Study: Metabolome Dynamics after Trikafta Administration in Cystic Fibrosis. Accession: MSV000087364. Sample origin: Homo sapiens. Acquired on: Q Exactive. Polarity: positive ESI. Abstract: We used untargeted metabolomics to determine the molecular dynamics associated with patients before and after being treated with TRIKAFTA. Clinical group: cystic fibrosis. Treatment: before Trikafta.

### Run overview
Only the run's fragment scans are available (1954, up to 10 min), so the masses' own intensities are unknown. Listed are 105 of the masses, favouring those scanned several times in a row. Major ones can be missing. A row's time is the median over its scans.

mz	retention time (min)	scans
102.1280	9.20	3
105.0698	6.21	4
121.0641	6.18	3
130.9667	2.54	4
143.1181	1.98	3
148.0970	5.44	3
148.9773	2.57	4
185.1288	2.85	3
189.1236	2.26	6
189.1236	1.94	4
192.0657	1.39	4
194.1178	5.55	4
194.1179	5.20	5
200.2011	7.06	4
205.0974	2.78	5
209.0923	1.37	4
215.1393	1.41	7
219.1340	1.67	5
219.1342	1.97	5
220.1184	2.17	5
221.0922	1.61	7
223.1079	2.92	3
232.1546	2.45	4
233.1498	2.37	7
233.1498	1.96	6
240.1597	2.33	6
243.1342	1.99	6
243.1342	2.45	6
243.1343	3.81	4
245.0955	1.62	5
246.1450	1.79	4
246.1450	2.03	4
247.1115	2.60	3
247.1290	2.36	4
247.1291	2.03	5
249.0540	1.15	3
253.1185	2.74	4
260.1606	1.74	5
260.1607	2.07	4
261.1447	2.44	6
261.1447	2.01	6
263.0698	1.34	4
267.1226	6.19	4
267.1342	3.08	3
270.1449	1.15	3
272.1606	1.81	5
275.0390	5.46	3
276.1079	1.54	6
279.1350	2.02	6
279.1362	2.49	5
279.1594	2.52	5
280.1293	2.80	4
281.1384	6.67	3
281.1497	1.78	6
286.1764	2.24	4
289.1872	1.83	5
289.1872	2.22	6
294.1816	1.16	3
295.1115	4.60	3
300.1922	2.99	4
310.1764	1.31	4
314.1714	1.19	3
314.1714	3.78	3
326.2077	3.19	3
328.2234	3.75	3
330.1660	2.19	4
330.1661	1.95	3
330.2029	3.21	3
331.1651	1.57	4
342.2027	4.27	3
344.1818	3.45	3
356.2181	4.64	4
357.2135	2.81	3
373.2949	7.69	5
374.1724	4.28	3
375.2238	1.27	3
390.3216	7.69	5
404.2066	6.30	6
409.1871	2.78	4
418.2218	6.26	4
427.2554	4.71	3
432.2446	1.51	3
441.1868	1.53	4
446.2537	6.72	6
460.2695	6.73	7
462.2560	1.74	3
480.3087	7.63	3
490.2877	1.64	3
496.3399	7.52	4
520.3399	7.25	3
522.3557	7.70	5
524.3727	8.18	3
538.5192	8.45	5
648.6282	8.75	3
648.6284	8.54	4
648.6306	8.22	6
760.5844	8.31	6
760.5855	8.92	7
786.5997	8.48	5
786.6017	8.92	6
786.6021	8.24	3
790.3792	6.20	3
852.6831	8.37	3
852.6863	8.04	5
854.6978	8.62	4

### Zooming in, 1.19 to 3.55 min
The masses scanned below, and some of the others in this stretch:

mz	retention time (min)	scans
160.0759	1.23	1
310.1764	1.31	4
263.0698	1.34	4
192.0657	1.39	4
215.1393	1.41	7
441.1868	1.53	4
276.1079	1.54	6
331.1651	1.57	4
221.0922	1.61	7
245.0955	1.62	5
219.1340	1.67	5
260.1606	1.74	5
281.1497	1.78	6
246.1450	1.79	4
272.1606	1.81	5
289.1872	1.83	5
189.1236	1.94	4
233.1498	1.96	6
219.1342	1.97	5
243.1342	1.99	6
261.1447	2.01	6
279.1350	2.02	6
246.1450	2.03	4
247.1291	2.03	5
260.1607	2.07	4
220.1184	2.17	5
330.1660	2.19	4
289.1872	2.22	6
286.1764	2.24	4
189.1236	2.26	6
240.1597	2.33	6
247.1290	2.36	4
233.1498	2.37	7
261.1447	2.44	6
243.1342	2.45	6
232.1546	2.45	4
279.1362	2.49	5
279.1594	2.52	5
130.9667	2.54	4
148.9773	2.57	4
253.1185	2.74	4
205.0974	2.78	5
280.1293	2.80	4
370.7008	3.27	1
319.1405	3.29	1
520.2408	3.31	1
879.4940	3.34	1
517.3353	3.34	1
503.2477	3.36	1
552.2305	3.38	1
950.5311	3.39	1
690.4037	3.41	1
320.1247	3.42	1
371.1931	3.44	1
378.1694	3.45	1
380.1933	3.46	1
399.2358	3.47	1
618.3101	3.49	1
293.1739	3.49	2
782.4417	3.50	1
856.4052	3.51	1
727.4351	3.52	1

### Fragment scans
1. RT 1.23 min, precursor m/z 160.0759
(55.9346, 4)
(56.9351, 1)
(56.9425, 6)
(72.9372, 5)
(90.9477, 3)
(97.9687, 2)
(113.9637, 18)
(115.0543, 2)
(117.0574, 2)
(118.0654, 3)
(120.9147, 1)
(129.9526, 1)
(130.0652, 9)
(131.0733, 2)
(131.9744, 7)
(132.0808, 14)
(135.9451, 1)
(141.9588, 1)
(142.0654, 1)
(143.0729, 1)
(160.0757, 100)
[M+H]+ of C10H9NO, probably Indole-3-acetaldehyde, O=CCc1c[nH]c2ccccc12.

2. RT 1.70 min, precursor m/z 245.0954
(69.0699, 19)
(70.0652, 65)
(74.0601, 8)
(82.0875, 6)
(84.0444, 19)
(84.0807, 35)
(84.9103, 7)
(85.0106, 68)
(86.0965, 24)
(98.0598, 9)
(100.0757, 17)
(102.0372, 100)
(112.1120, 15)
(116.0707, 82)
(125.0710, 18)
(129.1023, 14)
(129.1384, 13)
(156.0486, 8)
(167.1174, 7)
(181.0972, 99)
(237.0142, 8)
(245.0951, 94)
Ion C10H17N2O3S+, likely [M+H]+ of C10H16N2O3S; structure open. Class: Carboxylic acids and derivatives.
Annotated peaks:
- m/z 69.0699 C5H9+
- m/z 70.0652 C4H8N+
- m/z 74.0601 C3H8NO+
- m/z 84.0444 C4H6NO+
- m/z 84.0807 C5H10N+
- m/z 85.0106 C4H5S+
- m/z 86.0965 C5H12N+
- m/z 98.0598 C5H8NO+
- m/z 100.0757 C5H10NO+
- m/z 102.0372 C4H8NS+
- m/z 112.1120 C7H14N+
- m/z 116.0707 C5H10NO2+
- m/z 125.0710 C6H9N2O+
- m/z 129.1023 C6H13N2O+
- m/z 129.1384 C7H17N2+
- m/z 156.0486 C7H10NOS+ (loss of C3H7NO2)
- m/z 167.1174 C9H15N2O+ (loss of CH2O2S)
- m/z 181.0972 C9H13N2O2+ (loss of CH4OS)
- m/z 245.0951 precursor

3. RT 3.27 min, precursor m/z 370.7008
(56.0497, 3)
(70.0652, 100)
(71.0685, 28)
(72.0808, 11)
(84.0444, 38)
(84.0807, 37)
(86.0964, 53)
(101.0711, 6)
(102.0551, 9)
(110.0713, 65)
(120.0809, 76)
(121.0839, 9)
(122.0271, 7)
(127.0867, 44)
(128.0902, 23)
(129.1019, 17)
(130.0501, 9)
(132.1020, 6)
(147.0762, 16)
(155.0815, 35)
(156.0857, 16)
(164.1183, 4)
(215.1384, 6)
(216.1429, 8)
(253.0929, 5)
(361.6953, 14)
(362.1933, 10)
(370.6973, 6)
By mass alone: 155.0815 C7H11N2O2+, 147.0762 C5H11N2O3+, 132.1020 C6H14NO2+, 130.0501 C5H8NO3+, 127.0867 C6H11N2O+, 120.0809 C8H10N+, 110.0713 C5H8N3+, 102.0551 C4H8NO2+, 101.0711 C4H9N2O+, 86.0964 C5H12N+, 84.0807 C5H10N+, 84.0444 C4H6NO+, 72.0808 C4H10N+, 70.0652 C4H8N+. Possible markers: 120.0809 (phenylalanine immonium), 110.0713 (histidine immonium), 86.0964 (leucine or isoleucine immonium).

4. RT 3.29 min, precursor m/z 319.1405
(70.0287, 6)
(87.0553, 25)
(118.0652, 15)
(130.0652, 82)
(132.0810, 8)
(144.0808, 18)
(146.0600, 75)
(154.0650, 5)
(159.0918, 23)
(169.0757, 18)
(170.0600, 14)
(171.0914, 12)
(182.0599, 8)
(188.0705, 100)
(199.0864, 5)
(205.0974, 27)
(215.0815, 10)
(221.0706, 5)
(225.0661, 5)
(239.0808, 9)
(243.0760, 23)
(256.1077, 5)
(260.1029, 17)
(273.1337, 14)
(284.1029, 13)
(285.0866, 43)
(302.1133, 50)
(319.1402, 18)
Likely Asn-Trp, NC(=O)CC(N)C(=O)NC(Cc1c[nH]c2ccccc12)C(=O)O or a close isomer (C15H18N4O4, [M+H]+). Class: Carboxylic acids and derivatives.
Annotated peaks:
- m/z 70.0287 C3H4NO+
- m/z 87.0553 C3H7N2O+
- m/z 118.0652 C8H8N+
- m/z 130.0652 C9H8N+
- m/z 132.0810 C9H10N+
- m/z 144.0808 C10H10N+
- m/z 146.0600 C9H8NO+
- m/z 154.0650 C11H8N+
- m/z 159.0918 C10H11N2+
- m/z 169.0757 C11H9N2+
- m/z 170.0600 C11H8NO+
- m/z 171.0914 C11H11N2+
- m/z 182.0599 C12H8NO+
- m/z 188.0705 C11H10NO2+
- m/z 199.0864 C12H11N2O+
- m/z 205.0974 C11H13N2O2+
- m/z 215.0815 C12H11N2O2+
- m/z 221.0706 C14H9N2O+
- m/z 225.0661 C13H9N2O2+
- m/z 239.0808 C14H11N2O2+
- m/z 243.0760 C13H11N2O3+ (loss of C2H8N2O)
- m/z 256.1077 C14H14N3O2+ (loss of CH5NO2)
- m/z 260.1029 C13H14N3O3+ (loss of C2H5NO)
- m/z 273.1337 C14H17N4O2+ (loss of CH2O2)
- m/z 284.1029 C15H14N3O3+ (loss of H2O + NH3)
- m/z 302.1133 C15H16N3O4+ (loss of NH3)
- m/z 319.1402 precursor

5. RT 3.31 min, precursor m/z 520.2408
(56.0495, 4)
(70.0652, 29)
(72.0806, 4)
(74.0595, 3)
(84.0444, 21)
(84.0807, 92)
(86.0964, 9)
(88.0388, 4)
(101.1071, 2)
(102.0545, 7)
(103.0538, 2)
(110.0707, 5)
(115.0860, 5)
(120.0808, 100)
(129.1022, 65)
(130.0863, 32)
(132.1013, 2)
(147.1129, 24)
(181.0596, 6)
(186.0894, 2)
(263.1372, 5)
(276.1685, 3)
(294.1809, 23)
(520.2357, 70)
By mass alone: 147.1129 C6H15N2O2+, 130.0863 C6H12NO2+, 129.1022 C6H13N2O+, 120.0808 C8H10N+, 102.0545 C4H8NO2+, 86.0964 C5H12N+, 84.0807 C5H10N+, 84.0444 C4H6NO+, 70.0652 C4H8N+. Possible markers: 120.0808 (phenylalanine immonium), 84.0807 (lysine or pipecolate immonium), 84.0444 (glutamate or glutamine fragment).

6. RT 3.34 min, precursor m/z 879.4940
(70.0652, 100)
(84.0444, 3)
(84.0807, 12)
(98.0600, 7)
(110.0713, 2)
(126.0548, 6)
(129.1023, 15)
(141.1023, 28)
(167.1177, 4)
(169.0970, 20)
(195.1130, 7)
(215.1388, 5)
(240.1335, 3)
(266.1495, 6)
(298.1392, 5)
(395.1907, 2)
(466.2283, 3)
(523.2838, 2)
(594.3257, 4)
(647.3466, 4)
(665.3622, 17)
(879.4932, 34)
Tentative composition C40H67N10O12+.
Annotated peaks:
- m/z 70.0652 C4H8N+
- m/z 84.0807 C5H10N+
- m/z 98.0600 C5H8NO+
- m/z 126.0548 C6H8NO2+
- m/z 129.1023 C6H13N2O+
- m/z 141.1023 C7H13N2O+
- m/z 169.0970 C8H13N2O2+
- m/z 195.1130 C10H15N2O2+
- m/z 215.1388 C10H19N2O3+
- m/z 266.1495 C13H20N3O3+
- m/z 298.1392 C13H20N3O5+
- m/z 879.4932 precursor

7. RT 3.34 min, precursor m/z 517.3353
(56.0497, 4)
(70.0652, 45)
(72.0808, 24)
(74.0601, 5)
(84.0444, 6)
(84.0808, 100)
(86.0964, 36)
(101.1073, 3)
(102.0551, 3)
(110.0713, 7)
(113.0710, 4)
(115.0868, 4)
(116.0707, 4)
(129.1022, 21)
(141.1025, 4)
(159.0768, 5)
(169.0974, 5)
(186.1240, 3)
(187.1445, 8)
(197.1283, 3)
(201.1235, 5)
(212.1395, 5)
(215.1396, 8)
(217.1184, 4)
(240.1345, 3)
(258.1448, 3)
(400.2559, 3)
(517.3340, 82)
Ion C23H45N6O7+, likely [M+H]+ of C23H44N6O7; structure open.
Annotated peaks:
- m/z 56.0497 C3H6N+
- m/z 70.0652 C4H8N+
- m/z 72.0808 C4H10N+
- m/z 74.0601 C3H8NO+
- m/z 84.0444 C4H6NO+
- m/z 84.0808 C5H10N+
- m/z 86.0964 C5H12N+
- m/z 110.0713 C5H8N3+
- m/z 129.1022 C6H13N2O+
- m/z 141.1025 C7H13N2O+
- m/z 159.0768 C6H11N2O3+
- m/z 169.0974 C8H13N2O2+
- m/z 187.1445 C9H19N2O2+
- m/z 201.1235 C9H17N2O3+
- m/z 212.1395 C10H18N3O2+
- m/z 215.1396 C10H19N2O3+
- m/z 217.1184 C9H17N2O4+
- m/z 517.3340 precursor

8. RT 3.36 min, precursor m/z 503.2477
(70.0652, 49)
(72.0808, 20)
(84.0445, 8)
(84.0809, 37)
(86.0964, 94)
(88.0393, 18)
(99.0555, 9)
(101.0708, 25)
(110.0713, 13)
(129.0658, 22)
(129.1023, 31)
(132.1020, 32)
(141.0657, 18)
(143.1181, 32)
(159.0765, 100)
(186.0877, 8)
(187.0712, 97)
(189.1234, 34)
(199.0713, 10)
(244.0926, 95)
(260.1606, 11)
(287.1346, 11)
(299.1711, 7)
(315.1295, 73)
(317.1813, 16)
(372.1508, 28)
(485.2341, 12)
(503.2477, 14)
Ion C20H35N6O9+, likely [M+H]+ of C20H34N6O9; structure open.
Annotated peaks:
- m/z 70.0652 C4H8N+
- m/z 72.0808 C4H10N+
- m/z 84.0445 C4H6NO+
- m/z 84.0809 C5H10N+
- m/z 86.0964 C5H12N+
- m/z 88.0393 C3H6NO2+
- m/z 99.0555 C4H7N2O+
- m/z 101.0708 C4H9N2O+
- m/z 110.0713 C5H8N3+
- m/z 129.0658 C5H9N2O2+
- m/z 129.1023 C6H13N2O+
- m/z 132.1020 C6H14NO2+
- m/z 141.0657 C6H9N2O2+
- m/z 143.1181 C7H15N2O+
- m/z 159.0765 C6H11N2O3+
- m/z 186.0877 C7H12N3O3+
- m/z 187.0712 C7H11N2O4+
- m/z 189.1234 C8H17N2O3+
- m/z 199.0713 C8H11N2O4+
- m/z 244.0926 C9H14N3O5+
- m/z 260.1606 C11H22N3O4+
- m/z 315.1295 C12H19N4O6+
- m/z 317.1813 C13H25N4O5+
- m/z 372.1508 C14H22N5O7+
- m/z 485.2341 C20H33N6O8+ (loss of H2O)
- m/z 503.2477 precursor

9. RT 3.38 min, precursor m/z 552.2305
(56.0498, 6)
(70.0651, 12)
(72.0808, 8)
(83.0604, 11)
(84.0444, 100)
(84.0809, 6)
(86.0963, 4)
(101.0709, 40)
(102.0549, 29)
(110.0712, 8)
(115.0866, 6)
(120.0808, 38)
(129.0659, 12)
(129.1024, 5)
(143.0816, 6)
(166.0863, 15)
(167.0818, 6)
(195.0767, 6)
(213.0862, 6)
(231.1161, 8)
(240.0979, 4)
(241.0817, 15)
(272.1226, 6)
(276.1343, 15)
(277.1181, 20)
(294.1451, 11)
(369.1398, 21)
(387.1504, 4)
Ion C24H34N5O10+, likely [M+H]+ of C24H33N5O10; structure open.
Ranked candidates for C24H33N5O10 [M+H]+:
- NC(=O)CCC(NC(=O)C(CCC(=O)O)NC(=O)C(N)CCC(=O)O)C(=O)NC(Cc1ccccc1)C(=O)O (in silico) 0.06
- NC(=O)CCC(NC(=O)C(N)CCC(=O)O)C(=O)NC(CCC(=O)O)C(=O)NC(Cc1ccccc1)C(=O)O (in silico) 0.04
- NC(=O)CCC(N)C(=O)NC(CCC(=O)O)C(=O)NC(CCC(=O)O)C(=O)NC(Cc1ccccc1)C(=O)O (in silico) 0.03
- something else 0.87
Annotated peaks:
- m/z 56.0498 C3H6N+
- m/z 70.0651 C4H8N+
- m/z 72.0808 C4H10N+
- m/z 83.0604 C4H7N2+
- m/z 84.0444 C4H6NO+
- m/z 84.0809 C5H10N+
- m/z 101.0709 C4H9N2O+
- m/z 102.0549 C4H8NO2+
- m/z 110.0712 C5H8N3+
- m/z 115.0866 C5H11N2O+
- m/z 120.0808 C8H10N+
- m/z 129.0659 C5H9N2O2+
- m/z 129.1024 C6H13N2O+
- m/z 143.0816 C6H11N2O2+
- m/z 166.0863 C9H12NO2+
- m/z 167.0818 C8H11N2O2+
- m/z 195.0767 C9H11N2O3+
- m/z 213.0862 C9H13N2O4+
- m/z 231.1161 C18H15+
- m/z 241.0817 C10H13N2O5+
- m/z 276.1343 C14H18N3O3+
- m/z 277.1181 C14H17N2O4+
- m/z 294.1451 C14H20N3O4+
- m/z 369.1398 C15H21N4O7+
- m/z 387.1504 C15H23N4O8+

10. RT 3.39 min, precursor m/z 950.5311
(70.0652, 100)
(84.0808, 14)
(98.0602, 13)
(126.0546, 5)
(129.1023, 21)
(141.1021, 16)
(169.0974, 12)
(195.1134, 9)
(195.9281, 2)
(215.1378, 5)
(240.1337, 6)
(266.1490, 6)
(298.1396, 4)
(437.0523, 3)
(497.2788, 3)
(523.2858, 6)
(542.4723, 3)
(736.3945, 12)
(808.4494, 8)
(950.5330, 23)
Ion C43H72N11O13+, likely [M+H]+ of C43H71N11O13; structure open. Class: Polypeptides.
Annotated peaks:
- m/z 70.0652 C4H8N+
- m/z 84.0808 C5H10N+
- m/z 98.0602 C5H8NO+
- m/z 126.0546 C6H8NO2+
- m/z 129.1023 C6H13N2O+
- m/z 141.1021 C7H13N2O+
- m/z 169.0974 C8H13N2O2+
- m/z 195.1134 C10H15N2O2+
- m/z 240.1337 C11H18N3O3+
- m/z 266.1490 C13H20N3O3+
- m/z 736.3945 C28H54N11O12+
- m/z 808.4494 C32H62N11O13+
- m/z 950.5330 precursor

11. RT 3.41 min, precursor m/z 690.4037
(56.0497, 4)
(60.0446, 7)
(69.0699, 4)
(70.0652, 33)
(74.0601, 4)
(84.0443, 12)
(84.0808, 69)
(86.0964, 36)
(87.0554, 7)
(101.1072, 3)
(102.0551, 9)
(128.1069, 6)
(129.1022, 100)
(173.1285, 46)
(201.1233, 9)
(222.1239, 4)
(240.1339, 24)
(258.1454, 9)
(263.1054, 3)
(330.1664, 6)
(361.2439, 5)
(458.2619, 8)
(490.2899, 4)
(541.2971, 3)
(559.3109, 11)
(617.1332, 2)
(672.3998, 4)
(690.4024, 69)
By mass alone: 173.1285 C8H17N2O2+, 129.1022 C6H13N2O+, 128.1069 C7H14NO+, 102.0551 C4H8NO2+, 87.0554 C3H7N2O+, 86.0964 C5H12N+, 84.0808 C5H10N+, 84.0443 C4H6NO+, 70.0652 C4H8N+, 60.0446 C2H6NO+. Possible markers: 86.0964 (leucine or isoleucine immonium), 84.0808 (lysine or pipecolate immonium), 70.0652 (proline immonium).

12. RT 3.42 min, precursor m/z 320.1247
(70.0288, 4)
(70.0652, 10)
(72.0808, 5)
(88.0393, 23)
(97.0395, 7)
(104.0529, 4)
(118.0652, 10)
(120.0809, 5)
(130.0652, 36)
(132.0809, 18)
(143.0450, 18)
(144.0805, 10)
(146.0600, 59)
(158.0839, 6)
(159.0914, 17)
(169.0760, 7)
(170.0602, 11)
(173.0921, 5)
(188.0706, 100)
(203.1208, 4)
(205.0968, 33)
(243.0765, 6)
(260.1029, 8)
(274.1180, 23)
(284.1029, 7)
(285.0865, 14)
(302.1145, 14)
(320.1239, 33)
Tentatively aspartyltryptophan, NC(CC(=O)O)C(=O)NC(Cc1c[nH]c2ccccc12)C(=O)O or a related isomer (C15H17N3O5, [M+H]+).
Annotated peaks:
- m/z 70.0288 C3H4NO+
- m/z 70.0652 C4H8N+
- m/z 72.0808 C4H10N+
- m/z 88.0393 C3H6NO2+
- m/z 97.0395 C4H5N2O+
- m/z 118.0652 C8H8N+
- m/z 120.0809 C8H10N+
- m/z 130.0652 C9H8N+
- m/z 132.0809 C9H10N+
- m/z 143.0450 C5H7N2O3+
- m/z 144.0805 C10H10N+
- m/z 146.0600 C9H8NO+
- m/z 159.0914 C10H11N2+
- m/z 169.0760 C11H9N2+
- m/z 170.0602 C11H8NO+
- m/z 173.0921 C7H13N2O3+
- m/z 188.0706 C11H10NO2+
- m/z 205.0968 C11H13N2O2+
- m/z 243.0765 C13H11N2O3+ (loss of C2H7NO2)
- m/z 260.1029 C13H14N3O3+ (loss of C2H4O2)
- m/z 274.1180 C14H16N3O3+ (loss of CH2O2)
- m/z 284.1029 C15H14N3O3+ (loss of 2 H2O)
- m/z 285.0865 C15H13N2O4+ (loss of H2O + NH3)
- m/z 302.1145 C15H16N3O4+ (loss of H2O)
- m/z 320.1239 precursor

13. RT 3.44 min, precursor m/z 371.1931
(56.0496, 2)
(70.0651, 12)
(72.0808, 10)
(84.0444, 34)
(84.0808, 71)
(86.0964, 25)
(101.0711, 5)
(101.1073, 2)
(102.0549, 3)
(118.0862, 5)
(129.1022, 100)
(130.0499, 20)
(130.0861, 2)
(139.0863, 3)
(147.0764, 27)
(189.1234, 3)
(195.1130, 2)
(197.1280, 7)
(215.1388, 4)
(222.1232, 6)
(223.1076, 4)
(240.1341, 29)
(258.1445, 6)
Tentative composition C16H27N4O6+.
Annotated peaks:
- m/z 70.0651 C4H8N+
- m/z 72.0808 C4H10N+
- m/z 84.0444 C4H6NO+
- m/z 84.0808 C5H10N+
- m/z 86.0964 C5H12N+
- m/z 101.0711 C4H9N2O+
- m/z 118.0862 C5H12NO2+
- m/z 129.1022 C6H13N2O+
- m/z 130.0499 C5H8NO3+
- m/z 147.0764 C5H11N2O3+
- m/z 197.1280 C10H17N2O2+
- m/z 222.1232 C11H16N3O2+
- m/z 240.1341 C11H18N3O3+
- m/z 258.1445 C11H20N3O4+

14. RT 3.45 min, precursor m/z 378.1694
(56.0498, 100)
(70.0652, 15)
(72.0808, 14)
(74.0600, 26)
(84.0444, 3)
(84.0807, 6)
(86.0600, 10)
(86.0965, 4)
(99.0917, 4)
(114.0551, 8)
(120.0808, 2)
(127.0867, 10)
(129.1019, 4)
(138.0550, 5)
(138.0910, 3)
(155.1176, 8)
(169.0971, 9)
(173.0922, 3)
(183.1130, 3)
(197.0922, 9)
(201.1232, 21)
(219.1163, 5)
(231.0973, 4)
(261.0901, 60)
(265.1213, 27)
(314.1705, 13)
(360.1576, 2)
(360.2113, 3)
Ion C15H28N3O6S+, likely [M+H]+ of C15H27N3O6S; structure open.
Ranked candidates for C15H27N3O6S [M+H]+:
- Met-Glu-Val, CSCCC(N)C(=O)NC(CCC(=O)O)C(=O)NC(C(=O)O)C(C)C 0.11
- CSCCC(NC=O)C(=O)NC(C(=O)NC(C(=O)O)C(C)C)C(C)O (in silico) 0.04
- COC(=O)C(CCSC)NC(=O)C(NC(=O)C(C)NC(C)=O)C(C)O (in silico) 0.03
- CSCCC(NC(=O)C(NC=O)C(C)O)C(=O)NC(C(=O)O)C(C)C (in silico) 0.03
- something else 0.79
Annotated peaks:
- m/z 56.0498 C3H6N+
- m/z 70.0652 C4H8N+
- m/z 72.0808 C4H10N+
- m/z 74.0600 C3H8NO+
- m/z 84.0807 C5H10N+
- m/z 86.0600 C4H8NO+
- m/z 86.0965 C5H12N+
- m/z 99.0917 C5H11N2+
- m/z 114.0551 C5H8NO2+
- m/z 127.0867 C6H11N2O+
- m/z 129.1019 C6H13N2O+
- m/z 138.0550 C7H8NO2+
- m/z 155.1176 C8H15N2O+
- m/z 169.0971 C8H13N2O2+
- m/z 197.0922 C9H13N2O3+
- m/z 201.1232 C9H17N2O3+
- m/z 219.1163 C9H19N2O2S+
- m/z 261.0901 C10H17N2O4S+
- m/z 265.1213 C10H21N2O4S+
- m/z 314.1705 C14H24N3O5+ (loss of CH4OS)

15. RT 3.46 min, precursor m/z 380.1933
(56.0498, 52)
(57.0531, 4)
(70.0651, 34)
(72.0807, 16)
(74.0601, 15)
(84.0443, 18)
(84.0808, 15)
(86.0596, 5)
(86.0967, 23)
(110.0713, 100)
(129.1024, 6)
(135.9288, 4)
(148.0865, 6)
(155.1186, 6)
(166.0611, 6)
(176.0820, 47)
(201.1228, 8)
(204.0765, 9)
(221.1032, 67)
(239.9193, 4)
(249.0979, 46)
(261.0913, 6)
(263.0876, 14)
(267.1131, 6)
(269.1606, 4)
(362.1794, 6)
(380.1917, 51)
Tentative composition C17H26N5O5+.
Annotated peaks:
- m/z 56.0498 C3H6N+
- m/z 70.0651 C4H8N+
- m/z 72.0807 C4H10N+
- m/z 74.0601 C3H8NO+
- m/z 84.0443 C4H6NO+
- m/z 84.0808 C5H10N+
- m/z 86.0596 C4H8NO+
- m/z 86.0967 C5H12N+
- m/z 110.0713 C5H8N3+
- m/z 129.1024 C6H13N2O+
- m/z 148.0865 C8H10N3+
- m/z 155.1186 C8H15N2O+
- m/z 166.0611 C7H8N3O2+
- m/z 176.0820 C9H10N3O+
- m/z 201.1228 C9H17N2O3+
- m/z 204.0765 C10H10N3O2+
- m/z 221.1032 C10H13N4O2+
- m/z 249.0979 C11H13N4O3+
- m/z 267.1131 C16H15N2O2+
- m/z 269.1606 C12H21N4O3+
- m/z 380.1917 precursor

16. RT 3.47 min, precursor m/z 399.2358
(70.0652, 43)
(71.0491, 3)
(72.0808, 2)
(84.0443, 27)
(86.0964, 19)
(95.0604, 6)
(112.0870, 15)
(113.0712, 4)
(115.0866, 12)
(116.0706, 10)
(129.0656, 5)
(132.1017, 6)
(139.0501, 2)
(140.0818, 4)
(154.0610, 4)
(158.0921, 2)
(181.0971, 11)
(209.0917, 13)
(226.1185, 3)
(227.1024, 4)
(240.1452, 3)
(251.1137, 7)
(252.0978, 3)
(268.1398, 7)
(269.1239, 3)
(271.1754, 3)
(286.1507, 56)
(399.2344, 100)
Reads as magnesium adduct ion (MgC18H35N2O6+).

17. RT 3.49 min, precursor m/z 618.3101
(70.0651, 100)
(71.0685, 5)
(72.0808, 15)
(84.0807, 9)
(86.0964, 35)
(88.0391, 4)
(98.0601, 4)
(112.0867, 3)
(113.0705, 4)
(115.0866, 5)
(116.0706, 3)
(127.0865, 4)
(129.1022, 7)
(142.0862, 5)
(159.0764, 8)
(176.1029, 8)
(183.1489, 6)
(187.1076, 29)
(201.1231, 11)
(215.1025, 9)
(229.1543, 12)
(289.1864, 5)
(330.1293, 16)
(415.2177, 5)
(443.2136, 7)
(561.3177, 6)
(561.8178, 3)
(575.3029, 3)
Ion C25H44N7O11+, likely [M+H]+ of C25H43N7O11; structure open. Class: Carboxylic acids and derivatives.
Ranked candidates for C25H43N7O11 [M+H]+:
- CCC(C)C(NC(=O)C(CC(=O)O)NC(=O)C(NC(=O)C(N)CC(=O)O)C(C)C)C(=O)NC(CCCNC(N)=O)C(=O)O (in silico) 0.11
- something else 0.89
Annotated peaks:
- m/z 70.0651 C4H8N+
- m/z 72.0808 C4H10N+
- m/z 84.0807 C5H10N+
- m/z 86.0964 C5H12N+
- m/z 88.0391 C3H6NO2+
- m/z 113.0705 C5H9N2O+
- m/z 115.0866 C5H11N2O+
- m/z 127.0865 C6H11N2O+
- m/z 129.1022 C6H13N2O+
- m/z 142.0862 C7H12NO2+
- m/z 159.0764 C6H11N2O3+
- m/z 176.1029 C6H14N3O3+
- m/z 183.1489 C10H19N2O+
- m/z 187.1076 C8H15N2O3+
- m/z 201.1231 C9H17N2O3+
- m/z 215.1025 C9H15N2O4+
- m/z 229.1543 C11H21N2O3+
- m/z 289.1864 C12H25N4O4+
- m/z 443.2136 C19H31N4O8+

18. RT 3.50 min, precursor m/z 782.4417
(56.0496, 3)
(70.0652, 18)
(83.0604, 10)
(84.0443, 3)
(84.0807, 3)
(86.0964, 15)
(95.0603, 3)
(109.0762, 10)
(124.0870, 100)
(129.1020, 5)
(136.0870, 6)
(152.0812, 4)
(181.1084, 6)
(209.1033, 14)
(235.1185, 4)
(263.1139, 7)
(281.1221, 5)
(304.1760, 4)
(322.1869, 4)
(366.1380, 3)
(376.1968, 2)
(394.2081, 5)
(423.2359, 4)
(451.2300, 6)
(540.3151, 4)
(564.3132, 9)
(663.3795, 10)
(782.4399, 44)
Tentative composition C35H60N9O11+.
Annotated peaks:
- m/z 70.0652 C4H8N+
- m/z 83.0604 C4H7N2+
- m/z 86.0964 C5H12N+
- m/z 109.0762 C6H9N2+
- m/z 124.0870 C6H10N3+
- m/z 129.1020 C6H13N2O+
- m/z 136.0870 C7H10N3+
- m/z 181.1084 C8H13N4O+
- m/z 209.1033 C9H13N4O2+
- m/z 263.1139 C12H15N4O3+
- m/z 782.4399 precursor

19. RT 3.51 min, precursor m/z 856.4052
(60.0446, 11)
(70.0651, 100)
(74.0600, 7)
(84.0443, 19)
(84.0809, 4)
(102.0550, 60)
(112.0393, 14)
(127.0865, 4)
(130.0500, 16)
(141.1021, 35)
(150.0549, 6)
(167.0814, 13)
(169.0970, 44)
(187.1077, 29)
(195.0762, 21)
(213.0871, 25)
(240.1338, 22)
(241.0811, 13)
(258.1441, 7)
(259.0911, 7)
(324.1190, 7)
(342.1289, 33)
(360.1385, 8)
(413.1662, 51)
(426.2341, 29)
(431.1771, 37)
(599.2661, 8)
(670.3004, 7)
Tentative composition C36H58N9O15+.
Ranked candidates for C36H57N9O15 [M+H]+:
- CC(=O)NC(CO)C(=O)NC(CCC(=O)O)C(=O)NC(C(=O)NC(C)C(=O)N1CCCC1C(=O)NC(C)C(=O)NC(C)C(=O)N1CCCC1C(=O)NC(C)C(=O)O)C(C)O (in silico) 0.12
- something else 0.88
Annotated peaks:
- m/z 60.0446 C2H6NO+
- m/z 70.0651 C4H8N+
- m/z 74.0600 C3H8NO+
- m/z 84.0443 C4H6NO+
- m/z 84.0809 C5H10N+
- m/z 102.0550 C4H8NO2+
- m/z 112.0393 C5H6NO2+
- m/z 130.0500 C5H8NO3+
- m/z 141.1021 C7H13N2O+
- m/z 150.0549 C8H8NO2+
- m/z 167.0814 C8H11N2O2+
- m/z 169.0970 C8H13N2O2+
- m/z 187.1077 C8H15N2O3+
- m/z 195.0762 C9H11N2O3+
- m/z 213.0871 C9H13N2O4+
- m/z 240.1338 C11H18N3O3+
- m/z 241.0811 C10H13N2O5+
- m/z 258.1441 C11H20N3O4+
- m/z 670.3004 C23H44N9O14+

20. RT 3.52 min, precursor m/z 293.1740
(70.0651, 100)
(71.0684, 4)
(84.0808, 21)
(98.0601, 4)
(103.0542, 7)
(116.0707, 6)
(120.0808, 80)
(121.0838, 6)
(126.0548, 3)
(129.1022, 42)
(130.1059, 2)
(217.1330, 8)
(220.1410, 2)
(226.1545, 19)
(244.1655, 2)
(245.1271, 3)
By mass alone: 129.1022 C6H13N2O+, 120.0808 C8H10N+, 116.0707 C5H10NO2+, 103.0542 C8H7+, 84.0808 C5H10N+, 70.0651 C4H8N+. Possible markers: 120.0808 (phenylalanine immonium), 84.0808 (lysine or pipecolate immonium), 70.0651 (proline immonium).

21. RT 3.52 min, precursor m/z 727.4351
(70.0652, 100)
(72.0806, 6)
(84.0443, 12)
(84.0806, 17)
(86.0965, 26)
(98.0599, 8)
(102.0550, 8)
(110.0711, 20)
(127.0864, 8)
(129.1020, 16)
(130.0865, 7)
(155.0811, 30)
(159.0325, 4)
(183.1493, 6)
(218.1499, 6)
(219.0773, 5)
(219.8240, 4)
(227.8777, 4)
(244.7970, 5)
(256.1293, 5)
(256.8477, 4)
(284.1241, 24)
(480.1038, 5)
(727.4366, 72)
Tentative composition C33H59N8O10+. This ion alone may not settle the call.
Annotated peaks:
- m/z 70.0652 C4H8N+
- m/z 72.0806 C4H10N+
- m/z 84.0443 C4H6NO+
- m/z 84.0806 C5H10N+
- m/z 86.0965 C5H12N+
- m/z 98.0599 C5H8NO+
- m/z 102.0550 C4H8NO2+
- m/z 110.0711 C5H8N3+
- m/z 127.0864 C6H11N2O+
- m/z 129.1020 C6H13N2O+
- m/z 130.0865 C6H12NO2+
- m/z 155.0811 C7H11N2O2+
- m/z 183.1493 C10H19N2O+
- m/z 218.1499 C9H20N3O3+
- m/z 219.0773 C11H11N2O3+
- m/z 727.4366 precursor

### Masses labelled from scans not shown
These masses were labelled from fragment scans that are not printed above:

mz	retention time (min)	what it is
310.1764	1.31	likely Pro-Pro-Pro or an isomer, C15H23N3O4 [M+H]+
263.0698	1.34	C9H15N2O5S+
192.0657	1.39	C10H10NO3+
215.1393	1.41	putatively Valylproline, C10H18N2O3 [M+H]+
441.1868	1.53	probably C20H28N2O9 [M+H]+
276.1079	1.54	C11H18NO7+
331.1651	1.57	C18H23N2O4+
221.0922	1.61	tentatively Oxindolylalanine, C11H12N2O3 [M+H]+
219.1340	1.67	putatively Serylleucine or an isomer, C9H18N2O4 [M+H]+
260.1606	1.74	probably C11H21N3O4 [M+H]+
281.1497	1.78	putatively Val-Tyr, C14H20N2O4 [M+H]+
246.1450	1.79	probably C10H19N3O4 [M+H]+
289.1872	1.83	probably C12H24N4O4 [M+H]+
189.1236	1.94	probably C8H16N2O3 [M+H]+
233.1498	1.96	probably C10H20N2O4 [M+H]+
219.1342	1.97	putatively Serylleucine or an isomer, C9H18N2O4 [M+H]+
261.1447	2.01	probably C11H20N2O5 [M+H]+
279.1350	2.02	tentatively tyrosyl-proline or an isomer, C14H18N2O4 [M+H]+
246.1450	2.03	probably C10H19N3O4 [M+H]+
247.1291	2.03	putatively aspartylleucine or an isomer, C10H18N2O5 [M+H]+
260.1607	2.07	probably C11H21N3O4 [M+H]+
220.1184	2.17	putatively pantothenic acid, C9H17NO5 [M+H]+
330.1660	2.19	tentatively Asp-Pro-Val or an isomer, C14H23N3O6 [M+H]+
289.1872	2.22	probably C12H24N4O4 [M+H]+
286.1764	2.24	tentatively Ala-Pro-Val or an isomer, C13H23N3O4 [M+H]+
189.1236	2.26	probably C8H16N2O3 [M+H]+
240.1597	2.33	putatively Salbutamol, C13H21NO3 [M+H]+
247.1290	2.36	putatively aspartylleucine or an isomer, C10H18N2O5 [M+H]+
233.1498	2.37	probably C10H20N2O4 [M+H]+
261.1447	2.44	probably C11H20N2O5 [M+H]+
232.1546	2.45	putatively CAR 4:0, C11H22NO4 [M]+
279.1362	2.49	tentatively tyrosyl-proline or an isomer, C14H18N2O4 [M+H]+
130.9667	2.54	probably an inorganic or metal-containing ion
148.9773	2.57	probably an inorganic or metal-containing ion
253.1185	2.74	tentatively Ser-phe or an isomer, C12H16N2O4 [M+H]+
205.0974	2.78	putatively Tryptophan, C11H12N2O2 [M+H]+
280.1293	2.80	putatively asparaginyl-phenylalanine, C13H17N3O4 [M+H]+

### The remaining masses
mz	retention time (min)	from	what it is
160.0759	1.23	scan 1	likely Indole-3-acetaldehyde, C10H9NO [M+H]+
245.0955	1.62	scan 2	probably C10H16N2O3S [M+H]+
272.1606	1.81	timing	probably [M+H-NH3]+ of the molecule that gives 289.1872 (C12H24N4O4)
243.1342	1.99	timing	probably [M+H-NH3]+ of the molecule that gives 260.1607 (C11H21N3O4)
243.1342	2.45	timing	probably [M+H-H2O]+ of the molecule that gives 261.1447 (C11H20N2O5)
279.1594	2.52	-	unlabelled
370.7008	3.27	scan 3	unlabelled
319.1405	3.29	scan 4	likely Asn-Trp or an isomer, C15H18N4O4 [M+H]+
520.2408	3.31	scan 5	unlabelled
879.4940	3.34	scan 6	tentatively C40H67N10O12+
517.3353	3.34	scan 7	probably C23H44N6O7 [M+H]+
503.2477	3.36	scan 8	probably C20H34N6O9 [M+H]+
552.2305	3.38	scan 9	probably C24H33N5O10 [M+H]+
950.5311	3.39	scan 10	probably C43H71N11O13 [M+H]+
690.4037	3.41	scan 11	unlabelled
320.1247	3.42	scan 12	tentatively aspartyltryptophan or an isomer, C15H17N3O5 [M+H]+
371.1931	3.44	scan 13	tentatively C16H27N4O6+
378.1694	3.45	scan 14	probably C15H27N3O6S [M+H]+
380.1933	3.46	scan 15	tentatively C17H26N5O5+
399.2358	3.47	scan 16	probably a magnesium adduct ion
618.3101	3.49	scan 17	probably C25H43N7O11 [M+H]+
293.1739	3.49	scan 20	unlabelled
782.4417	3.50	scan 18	tentatively C35H60N9O11+
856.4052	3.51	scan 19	tentatively C36H58N9O15+
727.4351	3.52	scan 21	tentatively C33H59N8O10+

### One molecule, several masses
- At 1.83 min, 2 masses probably come from one molecule, C12H24N4O4: 289.1872 [M+H]+ and 272.1606 [M+H-NH3]+.
- At 2.07 min, 2 masses probably come from one molecule, C11H21N3O4: 260.1607 [M+H]+ and 243.1342 [M+H-NH3]+.
- At 2.44 min, 2 masses probably come from one molecule, C11H20N2O5: 261.1447 [M+H]+ and 243.1342 [M+H-H2O]+.